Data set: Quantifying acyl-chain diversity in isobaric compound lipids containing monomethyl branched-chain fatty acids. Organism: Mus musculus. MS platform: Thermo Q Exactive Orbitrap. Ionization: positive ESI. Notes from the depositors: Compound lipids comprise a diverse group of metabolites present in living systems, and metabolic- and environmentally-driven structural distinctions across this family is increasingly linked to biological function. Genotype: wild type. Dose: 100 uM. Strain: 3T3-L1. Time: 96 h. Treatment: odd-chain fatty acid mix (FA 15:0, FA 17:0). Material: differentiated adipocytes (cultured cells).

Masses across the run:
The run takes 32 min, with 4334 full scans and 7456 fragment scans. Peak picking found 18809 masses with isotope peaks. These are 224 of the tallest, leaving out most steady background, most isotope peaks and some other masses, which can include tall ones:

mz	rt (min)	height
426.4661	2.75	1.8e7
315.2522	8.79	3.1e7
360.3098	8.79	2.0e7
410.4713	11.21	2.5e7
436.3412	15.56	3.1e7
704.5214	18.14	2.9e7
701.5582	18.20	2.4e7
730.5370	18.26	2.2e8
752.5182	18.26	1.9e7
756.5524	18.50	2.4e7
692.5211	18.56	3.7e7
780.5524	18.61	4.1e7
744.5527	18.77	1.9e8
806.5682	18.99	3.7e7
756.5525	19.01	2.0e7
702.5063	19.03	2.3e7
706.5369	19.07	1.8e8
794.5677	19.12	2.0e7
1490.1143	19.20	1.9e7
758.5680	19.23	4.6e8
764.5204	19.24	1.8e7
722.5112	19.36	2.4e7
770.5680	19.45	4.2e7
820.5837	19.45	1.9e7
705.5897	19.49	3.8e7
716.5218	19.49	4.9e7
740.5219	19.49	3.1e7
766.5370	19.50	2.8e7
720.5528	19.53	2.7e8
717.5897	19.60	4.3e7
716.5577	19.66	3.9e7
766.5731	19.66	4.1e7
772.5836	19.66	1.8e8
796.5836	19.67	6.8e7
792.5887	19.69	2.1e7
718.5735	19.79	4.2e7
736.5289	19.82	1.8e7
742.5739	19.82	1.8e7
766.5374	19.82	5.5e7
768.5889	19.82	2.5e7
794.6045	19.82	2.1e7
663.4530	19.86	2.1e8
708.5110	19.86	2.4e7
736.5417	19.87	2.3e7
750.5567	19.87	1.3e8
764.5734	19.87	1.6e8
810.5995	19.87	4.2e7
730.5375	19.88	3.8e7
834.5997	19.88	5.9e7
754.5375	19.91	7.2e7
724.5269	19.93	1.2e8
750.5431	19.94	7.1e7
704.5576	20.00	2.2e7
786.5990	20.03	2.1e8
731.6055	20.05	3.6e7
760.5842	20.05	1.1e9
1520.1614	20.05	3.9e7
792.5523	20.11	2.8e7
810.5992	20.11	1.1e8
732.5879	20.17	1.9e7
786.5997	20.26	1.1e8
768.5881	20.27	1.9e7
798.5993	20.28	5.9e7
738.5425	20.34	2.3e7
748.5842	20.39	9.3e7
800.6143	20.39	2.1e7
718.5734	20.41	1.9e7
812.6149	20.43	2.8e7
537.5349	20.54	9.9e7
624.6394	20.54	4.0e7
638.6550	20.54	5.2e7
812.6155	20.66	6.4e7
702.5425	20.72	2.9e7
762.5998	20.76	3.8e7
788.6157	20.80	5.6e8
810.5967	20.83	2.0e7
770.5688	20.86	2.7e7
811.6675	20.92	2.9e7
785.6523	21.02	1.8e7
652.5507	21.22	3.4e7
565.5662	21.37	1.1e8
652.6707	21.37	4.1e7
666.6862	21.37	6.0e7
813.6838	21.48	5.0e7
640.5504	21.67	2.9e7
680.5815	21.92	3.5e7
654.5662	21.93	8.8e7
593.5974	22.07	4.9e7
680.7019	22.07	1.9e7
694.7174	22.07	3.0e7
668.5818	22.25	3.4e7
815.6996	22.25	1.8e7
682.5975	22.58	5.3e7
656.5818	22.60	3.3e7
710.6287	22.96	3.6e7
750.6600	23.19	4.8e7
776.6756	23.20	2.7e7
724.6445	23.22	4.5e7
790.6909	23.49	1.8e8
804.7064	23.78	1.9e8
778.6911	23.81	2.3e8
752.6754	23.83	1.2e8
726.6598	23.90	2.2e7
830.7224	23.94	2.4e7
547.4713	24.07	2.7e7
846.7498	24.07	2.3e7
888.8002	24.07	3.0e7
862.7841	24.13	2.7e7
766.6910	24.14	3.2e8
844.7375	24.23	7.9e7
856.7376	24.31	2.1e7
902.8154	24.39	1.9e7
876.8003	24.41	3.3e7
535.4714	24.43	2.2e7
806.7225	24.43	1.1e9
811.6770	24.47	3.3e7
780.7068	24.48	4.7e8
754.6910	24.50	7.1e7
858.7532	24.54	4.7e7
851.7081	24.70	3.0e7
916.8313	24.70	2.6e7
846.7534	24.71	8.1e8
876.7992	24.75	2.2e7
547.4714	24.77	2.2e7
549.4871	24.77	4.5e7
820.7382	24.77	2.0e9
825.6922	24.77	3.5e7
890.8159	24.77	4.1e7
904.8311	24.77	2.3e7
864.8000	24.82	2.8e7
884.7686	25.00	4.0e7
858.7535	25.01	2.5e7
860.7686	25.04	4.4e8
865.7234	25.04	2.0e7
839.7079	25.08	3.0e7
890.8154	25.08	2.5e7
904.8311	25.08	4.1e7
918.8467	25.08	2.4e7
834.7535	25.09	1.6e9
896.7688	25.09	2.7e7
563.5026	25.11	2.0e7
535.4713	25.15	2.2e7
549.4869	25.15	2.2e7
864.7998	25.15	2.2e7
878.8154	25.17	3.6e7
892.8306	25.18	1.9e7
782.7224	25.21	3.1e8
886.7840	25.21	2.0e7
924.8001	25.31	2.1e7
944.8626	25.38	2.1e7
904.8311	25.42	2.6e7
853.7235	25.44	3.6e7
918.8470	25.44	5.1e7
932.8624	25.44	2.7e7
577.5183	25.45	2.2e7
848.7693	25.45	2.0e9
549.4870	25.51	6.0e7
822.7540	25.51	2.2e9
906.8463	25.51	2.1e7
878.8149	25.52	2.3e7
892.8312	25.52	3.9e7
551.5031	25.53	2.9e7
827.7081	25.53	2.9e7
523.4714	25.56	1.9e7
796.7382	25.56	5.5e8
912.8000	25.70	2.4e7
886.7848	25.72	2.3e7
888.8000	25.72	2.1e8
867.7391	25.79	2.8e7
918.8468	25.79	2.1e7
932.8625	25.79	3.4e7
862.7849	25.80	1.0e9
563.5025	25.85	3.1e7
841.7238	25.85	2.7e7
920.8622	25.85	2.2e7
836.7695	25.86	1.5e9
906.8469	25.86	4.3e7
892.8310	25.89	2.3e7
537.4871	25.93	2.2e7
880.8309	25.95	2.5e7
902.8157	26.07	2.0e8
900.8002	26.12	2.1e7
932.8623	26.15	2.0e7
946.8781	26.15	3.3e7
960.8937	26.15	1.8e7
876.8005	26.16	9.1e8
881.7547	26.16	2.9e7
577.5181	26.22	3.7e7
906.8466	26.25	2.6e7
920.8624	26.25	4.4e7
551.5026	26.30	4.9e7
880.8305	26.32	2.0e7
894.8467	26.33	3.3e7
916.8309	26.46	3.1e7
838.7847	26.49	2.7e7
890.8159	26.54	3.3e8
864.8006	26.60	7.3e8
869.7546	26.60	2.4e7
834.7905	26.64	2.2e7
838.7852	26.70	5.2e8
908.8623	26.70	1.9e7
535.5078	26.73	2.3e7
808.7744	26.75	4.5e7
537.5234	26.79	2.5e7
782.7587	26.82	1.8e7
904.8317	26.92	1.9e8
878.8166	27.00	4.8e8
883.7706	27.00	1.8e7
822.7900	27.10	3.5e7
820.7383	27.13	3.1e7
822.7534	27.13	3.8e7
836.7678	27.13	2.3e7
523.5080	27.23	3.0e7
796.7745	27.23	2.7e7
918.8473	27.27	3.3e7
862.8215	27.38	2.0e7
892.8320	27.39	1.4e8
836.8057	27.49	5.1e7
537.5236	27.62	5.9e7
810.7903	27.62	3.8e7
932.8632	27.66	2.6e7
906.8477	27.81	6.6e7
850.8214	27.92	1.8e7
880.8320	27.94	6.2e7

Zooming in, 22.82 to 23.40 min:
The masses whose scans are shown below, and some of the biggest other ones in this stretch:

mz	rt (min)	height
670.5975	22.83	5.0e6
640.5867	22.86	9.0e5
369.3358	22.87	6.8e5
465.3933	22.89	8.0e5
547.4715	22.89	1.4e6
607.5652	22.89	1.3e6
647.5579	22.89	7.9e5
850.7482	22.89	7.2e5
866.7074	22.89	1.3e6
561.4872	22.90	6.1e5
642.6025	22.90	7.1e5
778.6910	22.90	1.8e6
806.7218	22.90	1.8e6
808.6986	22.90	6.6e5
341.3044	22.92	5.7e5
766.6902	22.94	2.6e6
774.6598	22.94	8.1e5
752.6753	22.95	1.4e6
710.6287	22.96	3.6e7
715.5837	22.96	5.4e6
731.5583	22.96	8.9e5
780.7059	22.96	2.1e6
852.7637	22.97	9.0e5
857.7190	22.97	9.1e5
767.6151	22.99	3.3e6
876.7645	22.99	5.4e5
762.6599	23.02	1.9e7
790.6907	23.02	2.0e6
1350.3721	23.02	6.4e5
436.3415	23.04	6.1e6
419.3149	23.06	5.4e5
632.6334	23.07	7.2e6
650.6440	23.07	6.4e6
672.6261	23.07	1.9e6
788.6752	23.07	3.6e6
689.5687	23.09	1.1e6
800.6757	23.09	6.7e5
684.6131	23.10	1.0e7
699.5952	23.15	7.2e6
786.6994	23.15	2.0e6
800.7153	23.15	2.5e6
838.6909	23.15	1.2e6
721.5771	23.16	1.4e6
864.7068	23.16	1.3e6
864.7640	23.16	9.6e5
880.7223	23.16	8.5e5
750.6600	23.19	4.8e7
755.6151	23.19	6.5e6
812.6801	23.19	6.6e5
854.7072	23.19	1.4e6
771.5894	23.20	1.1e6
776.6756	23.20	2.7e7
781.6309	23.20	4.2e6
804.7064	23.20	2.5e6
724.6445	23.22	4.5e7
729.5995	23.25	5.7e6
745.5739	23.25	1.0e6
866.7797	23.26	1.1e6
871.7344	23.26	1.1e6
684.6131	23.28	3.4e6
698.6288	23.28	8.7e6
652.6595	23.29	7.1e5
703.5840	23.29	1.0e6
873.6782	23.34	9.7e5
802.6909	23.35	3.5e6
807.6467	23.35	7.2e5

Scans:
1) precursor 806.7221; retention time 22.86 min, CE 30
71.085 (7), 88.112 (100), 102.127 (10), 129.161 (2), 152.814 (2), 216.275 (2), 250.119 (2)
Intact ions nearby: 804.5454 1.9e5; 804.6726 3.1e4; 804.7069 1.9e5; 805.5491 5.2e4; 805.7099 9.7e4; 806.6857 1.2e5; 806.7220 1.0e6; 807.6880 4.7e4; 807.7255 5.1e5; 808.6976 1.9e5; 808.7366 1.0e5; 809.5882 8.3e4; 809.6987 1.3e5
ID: Ion formula C50H96NO6+; adduct and structure open. Class: Glycerolipids.
Fragment ions:
  m/z 71.085 C5H11+

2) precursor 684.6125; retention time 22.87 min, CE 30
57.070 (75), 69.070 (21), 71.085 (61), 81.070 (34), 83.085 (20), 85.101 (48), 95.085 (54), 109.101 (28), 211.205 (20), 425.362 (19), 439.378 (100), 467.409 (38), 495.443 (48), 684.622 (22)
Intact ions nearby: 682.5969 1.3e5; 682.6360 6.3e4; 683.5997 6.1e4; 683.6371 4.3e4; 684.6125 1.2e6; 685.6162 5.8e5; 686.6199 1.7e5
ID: Ion formula C41H82NO6+; adduct and structure open.
Fragment ions:
  m/z 57.070 C4H9+
  m/z 69.070 C5H9+
  m/z 71.085 C5H11+
  m/z 81.070 C6H9+
  m/z 83.085 C6H11+
  m/z 85.101 C6H13+
  m/z 95.085 C7H11+
  m/z 109.101 C8H13+
  m/z 211.205 C14H27O+
  m/z 425.362 C26H49O4+
  m/z 439.378 C27H51O4+
  m/z 467.409 C29H55O4+

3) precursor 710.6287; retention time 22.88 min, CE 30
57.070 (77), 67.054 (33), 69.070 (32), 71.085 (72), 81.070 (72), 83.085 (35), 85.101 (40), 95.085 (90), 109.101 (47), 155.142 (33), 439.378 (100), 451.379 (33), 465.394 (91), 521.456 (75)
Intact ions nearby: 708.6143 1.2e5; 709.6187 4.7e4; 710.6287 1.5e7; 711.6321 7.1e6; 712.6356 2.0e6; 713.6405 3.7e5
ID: triacylglycerol; TG 40:1; C43H80O6; [M+NH4]+.
Fragment ions:
  m/z 57.070 C4H9+
  m/z 67.054 C5H7+
  m/z 69.070 C5H9+
  m/z 71.085 C5H11+
  m/z 81.070 C6H9+
  m/z 83.085 C6H11+
  m/z 85.101 C6H13+
  m/z 95.085 C7H11+
  m/z 109.101 C8H13+
  m/z 155.142 C10H19O+
  m/z 439.378 C27H51O4+
  m/z 465.394 C29H53O4+
  m/z 521.456 C33H61O4+

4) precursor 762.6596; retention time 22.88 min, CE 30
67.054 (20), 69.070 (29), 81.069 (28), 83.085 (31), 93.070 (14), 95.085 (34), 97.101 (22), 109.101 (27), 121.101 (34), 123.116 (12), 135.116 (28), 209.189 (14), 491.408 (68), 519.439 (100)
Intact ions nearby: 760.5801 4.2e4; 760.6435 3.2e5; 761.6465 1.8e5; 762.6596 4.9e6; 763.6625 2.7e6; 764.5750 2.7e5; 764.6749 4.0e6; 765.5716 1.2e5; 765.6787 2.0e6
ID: Lipid: TG 44:3 (C47H84O6, [M+NH4]+).
Fragment ions:
  m/z 67.054 C5H7+
  m/z 69.070 C5H9+
  m/z 81.069 C6H9+
  m/z 83.085 C6H11+
  m/z 93.070 C7H9+
  m/z 95.085 C7H11+
  m/z 97.101 C7H13+
  m/z 109.101 C8H13+
  m/z 121.101 C9H13+
  m/z 123.116 C9H15+
  m/z 135.116 C10H15+
  m/z 209.189 C14H25O+
  m/z 491.408 C31H55O4+
  m/z 519.439 C33H59O4+

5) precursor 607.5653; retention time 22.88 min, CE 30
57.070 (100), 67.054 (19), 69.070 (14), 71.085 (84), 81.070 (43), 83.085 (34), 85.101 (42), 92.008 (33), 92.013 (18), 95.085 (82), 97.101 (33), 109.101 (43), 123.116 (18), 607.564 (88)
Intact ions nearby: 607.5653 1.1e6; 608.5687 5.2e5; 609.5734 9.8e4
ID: Ion formula C39H75O4+; adduct and structure open. Class: Glycerolipids.
Fragment ions:
  m/z 57.070 C4H9+
  m/z 67.054 C5H7+
  m/z 69.070 C5H9+
  m/z 71.085 C5H11+
  m/z 81.070 C6H9+
  m/z 83.085 C6H11+
  m/z 85.101 C6H13+
  m/z 95.085 C7H11+
  m/z 97.101 C7H13+
  m/z 109.101 C8H13+
  m/z 123.116 C9H15+
  m/z 607.564 C39H75O4+ (precursor)

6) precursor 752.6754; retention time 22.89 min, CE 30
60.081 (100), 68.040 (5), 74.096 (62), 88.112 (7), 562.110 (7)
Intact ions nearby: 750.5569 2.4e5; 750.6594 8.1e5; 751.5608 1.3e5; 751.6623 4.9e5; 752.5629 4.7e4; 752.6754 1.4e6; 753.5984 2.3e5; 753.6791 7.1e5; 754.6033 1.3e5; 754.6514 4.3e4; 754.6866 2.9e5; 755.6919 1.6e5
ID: Ion formula probably C46H90NO6+.

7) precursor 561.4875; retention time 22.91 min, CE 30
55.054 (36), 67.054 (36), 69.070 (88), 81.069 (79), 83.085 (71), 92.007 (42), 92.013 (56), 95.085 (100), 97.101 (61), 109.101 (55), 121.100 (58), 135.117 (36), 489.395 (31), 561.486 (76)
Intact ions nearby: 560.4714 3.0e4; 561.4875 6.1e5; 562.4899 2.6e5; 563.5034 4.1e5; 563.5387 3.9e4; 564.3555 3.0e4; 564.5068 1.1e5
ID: Ion formula probably C36H65O4+.
Fragment ions:
  m/z 55.054 C4H7+
  m/z 67.054 C5H7+
  m/z 69.070 C5H9+
  m/z 81.069 C6H9+
  m/z 83.085 C6H11+
  m/z 95.085 C7H11+
  m/z 97.101 C7H13+
  m/z 109.101 C8H13+
  m/z 121.100 C9H13+
  m/z 135.117 C10H15+
  m/z 561.486 C36H65O4+ (precursor)

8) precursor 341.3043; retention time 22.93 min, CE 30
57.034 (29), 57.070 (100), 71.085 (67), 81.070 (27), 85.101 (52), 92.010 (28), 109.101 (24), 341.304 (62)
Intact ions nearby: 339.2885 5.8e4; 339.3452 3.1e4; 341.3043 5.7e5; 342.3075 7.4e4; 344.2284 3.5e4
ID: Ion formula C21H41O3+; adduct and structure open. Class: Glycerolipids.
Fragment ions:
  m/z 57.034 C3H5O+
  m/z 57.070 C4H9+
  m/z 71.085 C5H11+
  m/z 81.070 C6H9+
  m/z 85.101 C6H13+
  m/z 109.101 C8H13+
  m/z 341.304 C21H41O3+ (precursor)

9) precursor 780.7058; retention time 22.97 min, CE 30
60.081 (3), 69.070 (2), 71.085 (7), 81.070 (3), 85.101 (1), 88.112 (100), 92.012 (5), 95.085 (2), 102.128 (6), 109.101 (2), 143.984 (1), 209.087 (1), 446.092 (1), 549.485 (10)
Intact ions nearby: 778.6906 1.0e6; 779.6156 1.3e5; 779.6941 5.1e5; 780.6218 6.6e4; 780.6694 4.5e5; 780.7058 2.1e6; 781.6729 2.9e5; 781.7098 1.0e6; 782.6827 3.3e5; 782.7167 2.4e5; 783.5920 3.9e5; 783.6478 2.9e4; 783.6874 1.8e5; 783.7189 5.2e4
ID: Ion formula C48H94NO6+; adduct and structure open. Class: Glycerolipids.
Fragment ions:
  m/z 71.085 C5H11+
  m/z 549.485 C35H65O4+

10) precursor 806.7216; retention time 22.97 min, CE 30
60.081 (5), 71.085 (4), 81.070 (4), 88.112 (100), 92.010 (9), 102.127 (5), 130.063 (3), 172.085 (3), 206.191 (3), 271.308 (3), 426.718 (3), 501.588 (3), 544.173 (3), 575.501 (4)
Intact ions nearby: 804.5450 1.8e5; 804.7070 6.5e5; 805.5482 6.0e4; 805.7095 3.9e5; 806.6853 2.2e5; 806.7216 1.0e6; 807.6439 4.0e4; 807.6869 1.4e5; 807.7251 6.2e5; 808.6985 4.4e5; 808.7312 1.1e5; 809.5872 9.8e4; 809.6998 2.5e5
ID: Ion formula C50H96NO6+; adduct and structure open. Class: Glycerolipids.

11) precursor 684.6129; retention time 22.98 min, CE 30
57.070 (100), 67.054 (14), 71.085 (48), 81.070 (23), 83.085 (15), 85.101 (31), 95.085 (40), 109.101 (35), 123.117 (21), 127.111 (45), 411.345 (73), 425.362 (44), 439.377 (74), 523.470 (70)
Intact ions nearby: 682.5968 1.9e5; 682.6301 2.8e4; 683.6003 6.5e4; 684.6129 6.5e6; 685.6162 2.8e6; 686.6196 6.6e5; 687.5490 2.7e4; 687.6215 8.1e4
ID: Level 3: TG 38:0 | C41H78O6 | [M+NH4]+. Sum composition; the individual chains are not resolved.
Fragment ions:
  m/z 57.070 C4H9+
  m/z 67.054 C5H7+
  m/z 71.085 C5H11+
  m/z 81.070 C6H9+
  m/z 83.085 C6H11+
  m/z 85.101 C6H13+
  m/z 95.085 C7H11+
  m/z 109.101 C8H13+
  m/z 123.117 C9H15+
  m/z 127.111 C8H15O+
  m/z 411.345 C25H47O4+
  m/z 425.362 C26H49O4+
  m/z 439.377 C27H51O4+
  m/z 523.470 C33H63O4+

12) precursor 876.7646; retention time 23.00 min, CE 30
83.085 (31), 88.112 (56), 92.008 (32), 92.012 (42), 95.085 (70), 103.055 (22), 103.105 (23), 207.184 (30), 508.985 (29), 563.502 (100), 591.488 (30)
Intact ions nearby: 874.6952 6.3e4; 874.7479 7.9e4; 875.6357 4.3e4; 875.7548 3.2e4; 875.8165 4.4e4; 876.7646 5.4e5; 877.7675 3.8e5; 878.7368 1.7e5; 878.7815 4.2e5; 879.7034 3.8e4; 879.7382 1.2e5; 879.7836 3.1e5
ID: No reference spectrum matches. Formula: undetermined. Small ions: 95.085 C7H11+, 88.112 C5H14N+, 83.085 C6H11+.

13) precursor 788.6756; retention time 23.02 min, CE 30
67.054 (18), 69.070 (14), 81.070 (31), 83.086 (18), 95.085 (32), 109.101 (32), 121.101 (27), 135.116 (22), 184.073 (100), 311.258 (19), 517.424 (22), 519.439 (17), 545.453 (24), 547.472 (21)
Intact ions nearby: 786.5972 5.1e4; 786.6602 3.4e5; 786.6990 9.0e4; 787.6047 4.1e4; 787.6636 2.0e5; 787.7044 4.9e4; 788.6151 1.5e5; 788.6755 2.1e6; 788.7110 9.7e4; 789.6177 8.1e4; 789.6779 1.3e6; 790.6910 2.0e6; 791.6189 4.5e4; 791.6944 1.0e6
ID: [M+NH4]+ of TG 46:4, C49H86O6 (rule-based lipid annotation). Sum composition; the individual chains are not resolved.
Fragment ions:
  m/z 67.054 C5H7+
  m/z 69.070 C5H9+
  m/z 81.070 C6H9+
  m/z 83.086 C6H11+
  m/z 95.085 C7H11+
  m/z 109.101 C8H13+
  m/z 121.101 C9H13+
  m/z 135.116 C10H15+
  m/z 311.258 C19H35O3+
  m/z 517.424 C33H57O4+
  m/z 519.439 C33H59O4+
  m/z 547.472 C35H63O4+

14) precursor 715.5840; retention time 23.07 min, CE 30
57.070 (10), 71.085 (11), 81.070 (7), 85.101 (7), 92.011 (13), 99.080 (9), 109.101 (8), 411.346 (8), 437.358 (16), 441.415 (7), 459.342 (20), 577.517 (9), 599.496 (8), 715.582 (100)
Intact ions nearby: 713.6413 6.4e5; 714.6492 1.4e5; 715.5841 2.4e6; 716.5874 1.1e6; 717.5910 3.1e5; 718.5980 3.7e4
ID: Comes out with scan 3, and the two masses fit one molecule, C43H80O6, as [M+NH4]+ there and [M+Na]+ here. So this ion is probably C43H80NaO6+.
Fragment ions:
  m/z 57.070 C4H9+
  m/z 71.085 C5H11+
  m/z 81.070 C6H9+
  m/z 85.101 C6H13+
  m/z 99.080 C6H11O+
  m/z 109.101 C8H13+
  m/z 411.346 C25H47O4+
  m/z 437.358 C25H50NaO4+
  m/z 459.342 C27H48NaO4+
  m/z 577.517 C37H69O4+
  m/z 715.582 C43H80NaO6+ (precursor)

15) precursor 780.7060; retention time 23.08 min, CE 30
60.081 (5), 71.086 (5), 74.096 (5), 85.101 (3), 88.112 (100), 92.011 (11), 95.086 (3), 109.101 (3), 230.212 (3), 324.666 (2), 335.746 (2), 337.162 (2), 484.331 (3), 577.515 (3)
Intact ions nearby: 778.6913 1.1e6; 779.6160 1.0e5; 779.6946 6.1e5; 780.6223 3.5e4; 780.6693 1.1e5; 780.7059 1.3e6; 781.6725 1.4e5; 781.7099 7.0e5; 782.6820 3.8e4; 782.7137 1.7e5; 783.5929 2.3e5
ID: Ion formula C48H94NO6+; adduct and structure open. Class: Glycerolipids.
Fragment ions:
  m/z 71.086 C5H11+

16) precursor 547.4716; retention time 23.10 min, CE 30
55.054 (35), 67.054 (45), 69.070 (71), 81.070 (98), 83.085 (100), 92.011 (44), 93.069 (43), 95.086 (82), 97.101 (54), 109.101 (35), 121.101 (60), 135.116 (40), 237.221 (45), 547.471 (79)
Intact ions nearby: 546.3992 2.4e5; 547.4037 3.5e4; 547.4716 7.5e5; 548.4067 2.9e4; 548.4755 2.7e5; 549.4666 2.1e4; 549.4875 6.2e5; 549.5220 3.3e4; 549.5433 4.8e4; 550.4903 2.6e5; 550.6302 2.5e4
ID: Ion formula C35H63O4+; adduct and structure open.
Fragment ions:
  m/z 55.054 C4H7+
  m/z 67.054 C5H7+
  m/z 69.070 C5H9+
  m/z 81.070 C6H9+
  m/z 83.085 C6H11+
  m/z 93.069 C7H9+
  m/z 95.086 C7H11+
  m/z 97.101 C7H13+
  m/z 109.101 C8H13+
  m/z 121.101 C9H13+
  m/z 135.116 C10H15+
  m/z 237.221 C16H29O+
  m/z 547.471 C35H63O4+ (precursor)

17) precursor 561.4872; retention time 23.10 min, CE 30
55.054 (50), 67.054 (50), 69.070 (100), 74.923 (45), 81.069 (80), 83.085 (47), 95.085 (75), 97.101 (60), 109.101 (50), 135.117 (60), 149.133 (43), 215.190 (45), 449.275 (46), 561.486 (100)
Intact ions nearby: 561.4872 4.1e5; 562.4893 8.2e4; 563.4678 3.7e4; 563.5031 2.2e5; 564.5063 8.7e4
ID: Ion formula C36H65O4+; adduct and structure open.
Fragment ions:
  m/z 55.054 C4H7+
  m/z 67.054 C5H7+
  m/z 69.070 C5H9+
  m/z 81.069 C6H9+
  m/z 83.085 C6H11+
  m/z 95.085 C7H11+
  m/z 97.101 C7H13+
  m/z 109.101 C8H13+
  m/z 135.117 C10H15+
  m/z 149.133 C11H17+
  m/z 561.486 C36H65O4+ (precursor)

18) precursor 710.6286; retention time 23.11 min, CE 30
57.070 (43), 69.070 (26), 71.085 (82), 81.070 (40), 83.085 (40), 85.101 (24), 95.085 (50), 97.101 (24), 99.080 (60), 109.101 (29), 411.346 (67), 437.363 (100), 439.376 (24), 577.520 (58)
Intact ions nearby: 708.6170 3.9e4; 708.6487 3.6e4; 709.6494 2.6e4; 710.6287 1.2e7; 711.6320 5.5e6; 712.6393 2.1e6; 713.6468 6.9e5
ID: Ion formula C43H84NO6+; adduct and structure open. Class: Glycerolipids.
Fragment ions:
  m/z 57.070 C4H9+
  m/z 69.070 C5H9+
  m/z 71.085 C5H11+
  m/z 81.070 C6H9+
  m/z 83.085 C6H11+
  m/z 85.101 C6H13+
  m/z 95.085 C7H11+
  m/z 97.101 C7H13+
  m/z 99.080 C6H11O+
  m/z 109.101 C8H13+
  m/z 411.346 C25H47O4+
  m/z 437.363 C27H49O4+
  m/z 439.376 C27H51O4+
  m/z 577.520 C40H67NO+•

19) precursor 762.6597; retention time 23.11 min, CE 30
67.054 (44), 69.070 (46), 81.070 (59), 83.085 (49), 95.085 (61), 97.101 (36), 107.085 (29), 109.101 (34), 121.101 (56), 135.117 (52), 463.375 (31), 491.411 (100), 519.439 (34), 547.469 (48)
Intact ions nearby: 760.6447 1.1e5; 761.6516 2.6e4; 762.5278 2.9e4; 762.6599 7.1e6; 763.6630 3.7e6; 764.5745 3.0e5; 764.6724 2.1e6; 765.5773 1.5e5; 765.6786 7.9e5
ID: triacylglycerol; TG 44:3; C47H84O6; [M+NH4]+.
Fragment ions:
  m/z 67.054 C5H7+
  m/z 69.070 C5H9+
  m/z 81.070 C6H9+
  m/z 83.085 C6H11+
  m/z 95.085 C7H11+
  m/z 97.101 C7H13+
  m/z 107.085 C8H11+
  m/z 109.101 C8H13+
  m/z 121.101 C9H13+
  m/z 135.117 C10H15+
  m/z 519.439 C33H59O4+
  m/z 547.469 C35H63O4+

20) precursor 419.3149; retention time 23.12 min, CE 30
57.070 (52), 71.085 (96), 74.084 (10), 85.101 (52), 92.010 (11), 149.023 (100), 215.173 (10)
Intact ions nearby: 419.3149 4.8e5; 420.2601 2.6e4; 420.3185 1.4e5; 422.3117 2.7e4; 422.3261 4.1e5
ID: Ion formula C26H43O4+; adduct and structure open. Class: Benzene and substituted derivatives.
Fragment ions:
  m/z 57.070 C4H9+
  m/z 71.085 C5H11+
  m/z 85.101 C6H13+
  m/z 149.023 C8H5O3+

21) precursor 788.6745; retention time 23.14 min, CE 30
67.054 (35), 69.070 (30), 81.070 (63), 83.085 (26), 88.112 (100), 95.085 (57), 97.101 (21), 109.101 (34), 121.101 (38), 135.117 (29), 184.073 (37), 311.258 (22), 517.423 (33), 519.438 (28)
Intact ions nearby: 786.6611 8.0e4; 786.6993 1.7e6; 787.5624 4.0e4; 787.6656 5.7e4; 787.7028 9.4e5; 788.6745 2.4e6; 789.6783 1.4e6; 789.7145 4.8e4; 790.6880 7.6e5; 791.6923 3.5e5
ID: Formula only (level 4): ion C49H90NO6+; adduct uncertain.
Fragment ions:
  m/z 67.054 C5H7+
  m/z 69.070 C5H9+
  m/z 81.070 C6H9+
  m/z 83.085 C6H11+
  m/z 88.112 C5H14N+
  m/z 95.085 C7H11+
  m/z 97.101 C7H13+
  m/z 109.101 C8H13+
  m/z 121.101 C9H13+
  m/z 135.117 C10H15+
  m/z 311.258 C19H35O3+
  m/z 517.423 C33H57O4+
  m/z 519.438 C33H59O4+

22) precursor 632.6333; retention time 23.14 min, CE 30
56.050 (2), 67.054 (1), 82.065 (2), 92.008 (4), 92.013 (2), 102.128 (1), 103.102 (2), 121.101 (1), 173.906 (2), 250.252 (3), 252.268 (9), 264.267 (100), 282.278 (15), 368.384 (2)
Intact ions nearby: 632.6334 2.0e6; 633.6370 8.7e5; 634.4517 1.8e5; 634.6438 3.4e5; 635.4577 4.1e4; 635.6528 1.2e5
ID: Fragments are those of a ceramide. Mass fits Cer 18:1;O2/24:0, C42H83NO3, as [M+H-H2O]+. Double-bond positions are not determined.
Fragment ions:
  m/z 252.268 C17H34N+
  m/z 264.267 C18H34N+
  m/z 282.278 C18H36NO+

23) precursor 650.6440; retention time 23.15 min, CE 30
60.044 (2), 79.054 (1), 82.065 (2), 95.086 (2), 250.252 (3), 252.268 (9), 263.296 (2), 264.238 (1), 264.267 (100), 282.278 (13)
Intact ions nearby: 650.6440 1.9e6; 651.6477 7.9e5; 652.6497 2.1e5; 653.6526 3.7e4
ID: [M+H]+ of Cer 18:1;O2/24:0, C42H83NO3 (rule-based lipid annotation).
Fragment ions:
  m/z 252.268 C17H34N+
  m/z 264.267 C18H34N+
  m/z 282.278 C18H36NO+

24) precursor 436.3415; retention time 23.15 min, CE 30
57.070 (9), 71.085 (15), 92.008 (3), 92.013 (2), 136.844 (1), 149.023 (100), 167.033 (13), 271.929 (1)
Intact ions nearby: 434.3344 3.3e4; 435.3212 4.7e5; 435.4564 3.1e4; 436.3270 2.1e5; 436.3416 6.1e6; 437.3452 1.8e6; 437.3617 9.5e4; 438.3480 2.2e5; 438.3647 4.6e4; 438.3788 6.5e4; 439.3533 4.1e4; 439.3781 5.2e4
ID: Ion C26H46NO4+, likely [M+NH4]+ of C26H42O4; structure open. Class: Benzene and substituted derivatives.
Ranked candidates for C26H42O4 [M+NH4]+:
  Dinonyl phthalate, CCCCCCCCCOC(=O)c1ccccc1C(=O)OCCCCCCCCC (11%)
  Octyl decyl phthalate, CCCCCCCCCCOC(=O)c1ccccc1C(=O)OCCCCCCCC (5%)
  1-O-heptyl 2-O-undecyl benzene-1,2-dicarboxylate, CCCCCCCCCCCOC(=O)c1ccccc1C(=O)OCCCCCCC (4%)
  bis(2-ethylheptyl) benzene-1,2-dicarboxylate, CCCCCC(CC)COC(=O)c1ccccc1C(=O)OCC(CC)CCCCC (3%)
  not listed (77%)
Fragment ions:
  m/z 57.070 C4H9+
  m/z 71.085 C5H11+
  m/z 149.023 C8H5O3+
  m/z 167.033 C8H7O4+

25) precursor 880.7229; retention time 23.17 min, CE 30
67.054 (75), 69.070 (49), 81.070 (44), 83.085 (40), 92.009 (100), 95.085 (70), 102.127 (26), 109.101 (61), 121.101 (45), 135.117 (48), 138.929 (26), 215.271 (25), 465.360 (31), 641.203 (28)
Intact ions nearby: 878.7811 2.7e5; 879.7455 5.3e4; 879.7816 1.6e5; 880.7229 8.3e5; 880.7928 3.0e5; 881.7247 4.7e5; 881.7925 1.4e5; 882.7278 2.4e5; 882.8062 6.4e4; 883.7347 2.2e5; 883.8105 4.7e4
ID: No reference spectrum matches. Formula: undetermined. Small ions: 135.117 C10H15+, 121.101 C9H13+, 109.101 C8H13+, 95.085 C7H11+, 83.085 C6H11+, 81.070 C6H9+, 69.070 C5H9+, 67.054 C5H7+.

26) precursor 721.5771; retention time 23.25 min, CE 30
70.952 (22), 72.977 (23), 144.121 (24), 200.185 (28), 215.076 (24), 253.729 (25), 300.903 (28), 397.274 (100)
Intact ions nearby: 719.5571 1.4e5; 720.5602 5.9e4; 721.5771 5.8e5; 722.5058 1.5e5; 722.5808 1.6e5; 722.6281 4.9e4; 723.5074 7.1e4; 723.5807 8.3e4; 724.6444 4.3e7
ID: Ion formula probably C42H82NaO5S+. Another ion of the same compound would help confirm this. Some main peaks are unassigned, so the spectrum may be mixed.

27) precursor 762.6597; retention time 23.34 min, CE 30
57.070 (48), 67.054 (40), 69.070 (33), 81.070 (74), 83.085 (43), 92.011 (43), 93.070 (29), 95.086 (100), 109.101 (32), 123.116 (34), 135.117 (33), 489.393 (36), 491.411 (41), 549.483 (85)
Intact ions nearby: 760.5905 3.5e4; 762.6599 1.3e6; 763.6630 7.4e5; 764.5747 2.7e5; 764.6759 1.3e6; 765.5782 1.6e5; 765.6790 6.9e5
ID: Ion formula probably C47H88NO6+.
Fragment ions:
  m/z 57.070 C4H9+
  m/z 67.054 C5H7+
  m/z 69.070 C5H9+
  m/z 81.070 C6H9+
  m/z 83.085 C6H11+
  m/z 93.070 C7H9+
  m/z 95.086 C7H11+
  m/z 109.101 C8H13+
  m/z 123.116 C9H15+
  m/z 135.117 C10H15+
  m/z 489.393 C31H53O4+

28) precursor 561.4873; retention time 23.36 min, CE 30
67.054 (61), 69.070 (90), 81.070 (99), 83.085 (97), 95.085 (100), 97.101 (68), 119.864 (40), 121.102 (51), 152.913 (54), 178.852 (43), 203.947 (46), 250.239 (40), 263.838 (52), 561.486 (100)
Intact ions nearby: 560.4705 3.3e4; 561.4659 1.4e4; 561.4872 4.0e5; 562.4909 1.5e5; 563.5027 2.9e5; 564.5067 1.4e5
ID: Ion formula probably C36H65O4+.
Fragment ions:
  m/z 67.054 C5H7+
  m/z 69.070 C5H9+
  m/z 81.070 C6H9+
  m/z 83.085 C6H11+
  m/z 95.085 C7H11+
  m/z 97.101 C7H13+
  m/z 121.102 C9H13+
  m/z 561.486 C36H65O4+ (precursor)

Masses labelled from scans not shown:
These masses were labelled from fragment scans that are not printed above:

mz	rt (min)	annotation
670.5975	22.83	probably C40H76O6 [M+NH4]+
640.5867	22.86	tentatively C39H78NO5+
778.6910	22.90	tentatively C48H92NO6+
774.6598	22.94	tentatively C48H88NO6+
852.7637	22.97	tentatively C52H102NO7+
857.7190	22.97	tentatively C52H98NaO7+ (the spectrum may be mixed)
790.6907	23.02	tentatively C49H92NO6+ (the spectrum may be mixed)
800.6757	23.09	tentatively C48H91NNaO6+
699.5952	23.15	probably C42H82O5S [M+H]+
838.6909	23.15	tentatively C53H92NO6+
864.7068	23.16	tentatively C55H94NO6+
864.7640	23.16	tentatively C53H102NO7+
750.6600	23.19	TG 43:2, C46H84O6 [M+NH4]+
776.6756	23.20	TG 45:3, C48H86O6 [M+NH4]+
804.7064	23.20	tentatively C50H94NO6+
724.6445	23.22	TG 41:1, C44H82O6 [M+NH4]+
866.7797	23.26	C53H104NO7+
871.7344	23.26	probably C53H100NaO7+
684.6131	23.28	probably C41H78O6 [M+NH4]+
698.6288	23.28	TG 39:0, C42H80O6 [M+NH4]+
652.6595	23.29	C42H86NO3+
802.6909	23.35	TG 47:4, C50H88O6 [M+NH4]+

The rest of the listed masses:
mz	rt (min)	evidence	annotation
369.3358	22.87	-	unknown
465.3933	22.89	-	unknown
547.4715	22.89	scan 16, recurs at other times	C35H63O4+ (perhaps background, or a peak's tail)
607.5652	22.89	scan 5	C39H75O4+
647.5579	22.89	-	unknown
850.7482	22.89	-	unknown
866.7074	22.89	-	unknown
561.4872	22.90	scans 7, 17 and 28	tentatively C36H65O4+
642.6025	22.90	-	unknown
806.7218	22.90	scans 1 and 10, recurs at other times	C50H96NO6+ (perhaps background, or a peak's tail)
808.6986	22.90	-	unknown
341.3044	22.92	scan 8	C21H41O3+
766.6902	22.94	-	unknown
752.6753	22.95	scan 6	tentatively C46H90NO6+
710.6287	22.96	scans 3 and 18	TG 40:1, C43H80O6 [M+NH4]+
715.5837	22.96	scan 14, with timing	probably [M+Na]+ of the molecule that gives 710.6287 (TG 40:1)
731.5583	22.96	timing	probably [M+K]+ of the molecule that gives 710.6287 (TG 40:1)
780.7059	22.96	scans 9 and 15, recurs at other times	C48H94NO6+ (perhaps background, or a peak's tail)
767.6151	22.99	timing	probably [M+Na]+ of the molecule that gives 762.6599 (TG 44:3)
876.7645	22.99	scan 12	unknown
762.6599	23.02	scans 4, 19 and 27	TG 44:3, C47H84O6 [M+NH4]+
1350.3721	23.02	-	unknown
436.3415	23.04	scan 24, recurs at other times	probably C26H42O4 [M+NH4]+ (perhaps background, or a peak's tail)
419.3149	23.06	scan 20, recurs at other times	C26H43O4+ (perhaps background, or a peak's tail)
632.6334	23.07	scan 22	Cer 18:1;O2/24:0, C42H83NO3 [M+H-H2O]+
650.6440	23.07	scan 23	Cer 18:1;O2/24:0, C42H83NO3 [M+H]+
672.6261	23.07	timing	probably [M+Na]+ of the molecule that gives 650.6440 (Cer 18:1;O2/24:0)
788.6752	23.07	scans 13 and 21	TG 46:4, C49H86O6 [M+NH4]+
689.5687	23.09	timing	probably [M+Na]+ of the molecule that gives 684.6131 (TG 38:0)
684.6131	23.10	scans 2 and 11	TG 38:0, C41H78O6 [M+NH4]+
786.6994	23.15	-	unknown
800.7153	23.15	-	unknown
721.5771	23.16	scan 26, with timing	probably [M+Na]+ of the molecule that gives 699.5952 (C42H82O5S)
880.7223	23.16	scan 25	unknown
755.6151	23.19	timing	probably [M+Na]+ of the molecule that gives 750.6600 (TG 43:2)
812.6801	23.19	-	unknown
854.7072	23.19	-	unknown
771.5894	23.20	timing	probably [M+K]+ of the molecule that gives 750.6600 (TG 43:2)
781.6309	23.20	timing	probably [M+Na]+ of the molecule that gives 776.6756 (TG 45:3)
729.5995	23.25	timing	probably [M+Na]+ of the molecule that gives 724.6445 (TG 41:1)
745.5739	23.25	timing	probably [M+K]+ of the molecule that gives 724.6445 (TG 41:1)
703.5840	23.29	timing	probably [M+Na]+ of the molecule that gives 698.6288 (TG 39:0)
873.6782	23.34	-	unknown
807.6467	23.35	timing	probably [M+Na]+ of the molecule that gives 802.6909 (TG 47:4)

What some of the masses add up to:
- At 22.96 min, 3 masses probably come from one molecule, TG 40:1 (C43H80O6): 710.6287 [M+NH4]+, 715.5837 [M+Na]+ and 731.5583 [M+K]+.
- At 23.02 min, 2 masses probably come from one molecule, TG 44:3 (C47H84O6): 762.6599 [M+NH4]+ and 767.6151 [M+Na]+.
- At 23.07 min, 2 masses probably come from one molecule, Cer 18:1;O2/24:0 (C42H83NO3): 650.6440 [M+H]+ and 672.6261 [M+Na]+.
- At 23.10 min, 2 masses probably come from one molecule, TG 38:0 (C41H78O6): 684.6131 [M+NH4]+ and 689.5687 [M+Na]+.
- At 23.15 min, 2 masses probably come from one molecule, C42H82O5S: 699.5952 [M+H]+ and 721.5771 [M+Na]+.
- At 23.19 min, 3 masses probably come from one molecule, TG 43:2 (C46H84O6): 750.6600 [M+NH4]+, 755.6151 [M+Na]+ and 771.5894 [M+K]+.
- At 23.20 min, 2 masses probably come from one molecule, TG 45:3 (C48H86O6): 776.6756 [M+NH4]+ and 781.6309 [M+Na]+.
- At 23.22 min, 3 masses probably come from one molecule, TG 41:1 (C44H82O6): 724.6445 [M+NH4]+, 729.5995 [M+Na]+ and 745.5739 [M+K]+.
- At 23.28 min, 2 masses probably come from one molecule, TG 39:0 (C42H80O6): 698.6288 [M+NH4]+ and 703.5840 [M+Na]+.
- At 23.35 min, 2 masses probably come from one molecule, TG 47:4 (C50H88O6): 802.6909 [M+NH4]+ and 807.6467 [M+Na]+.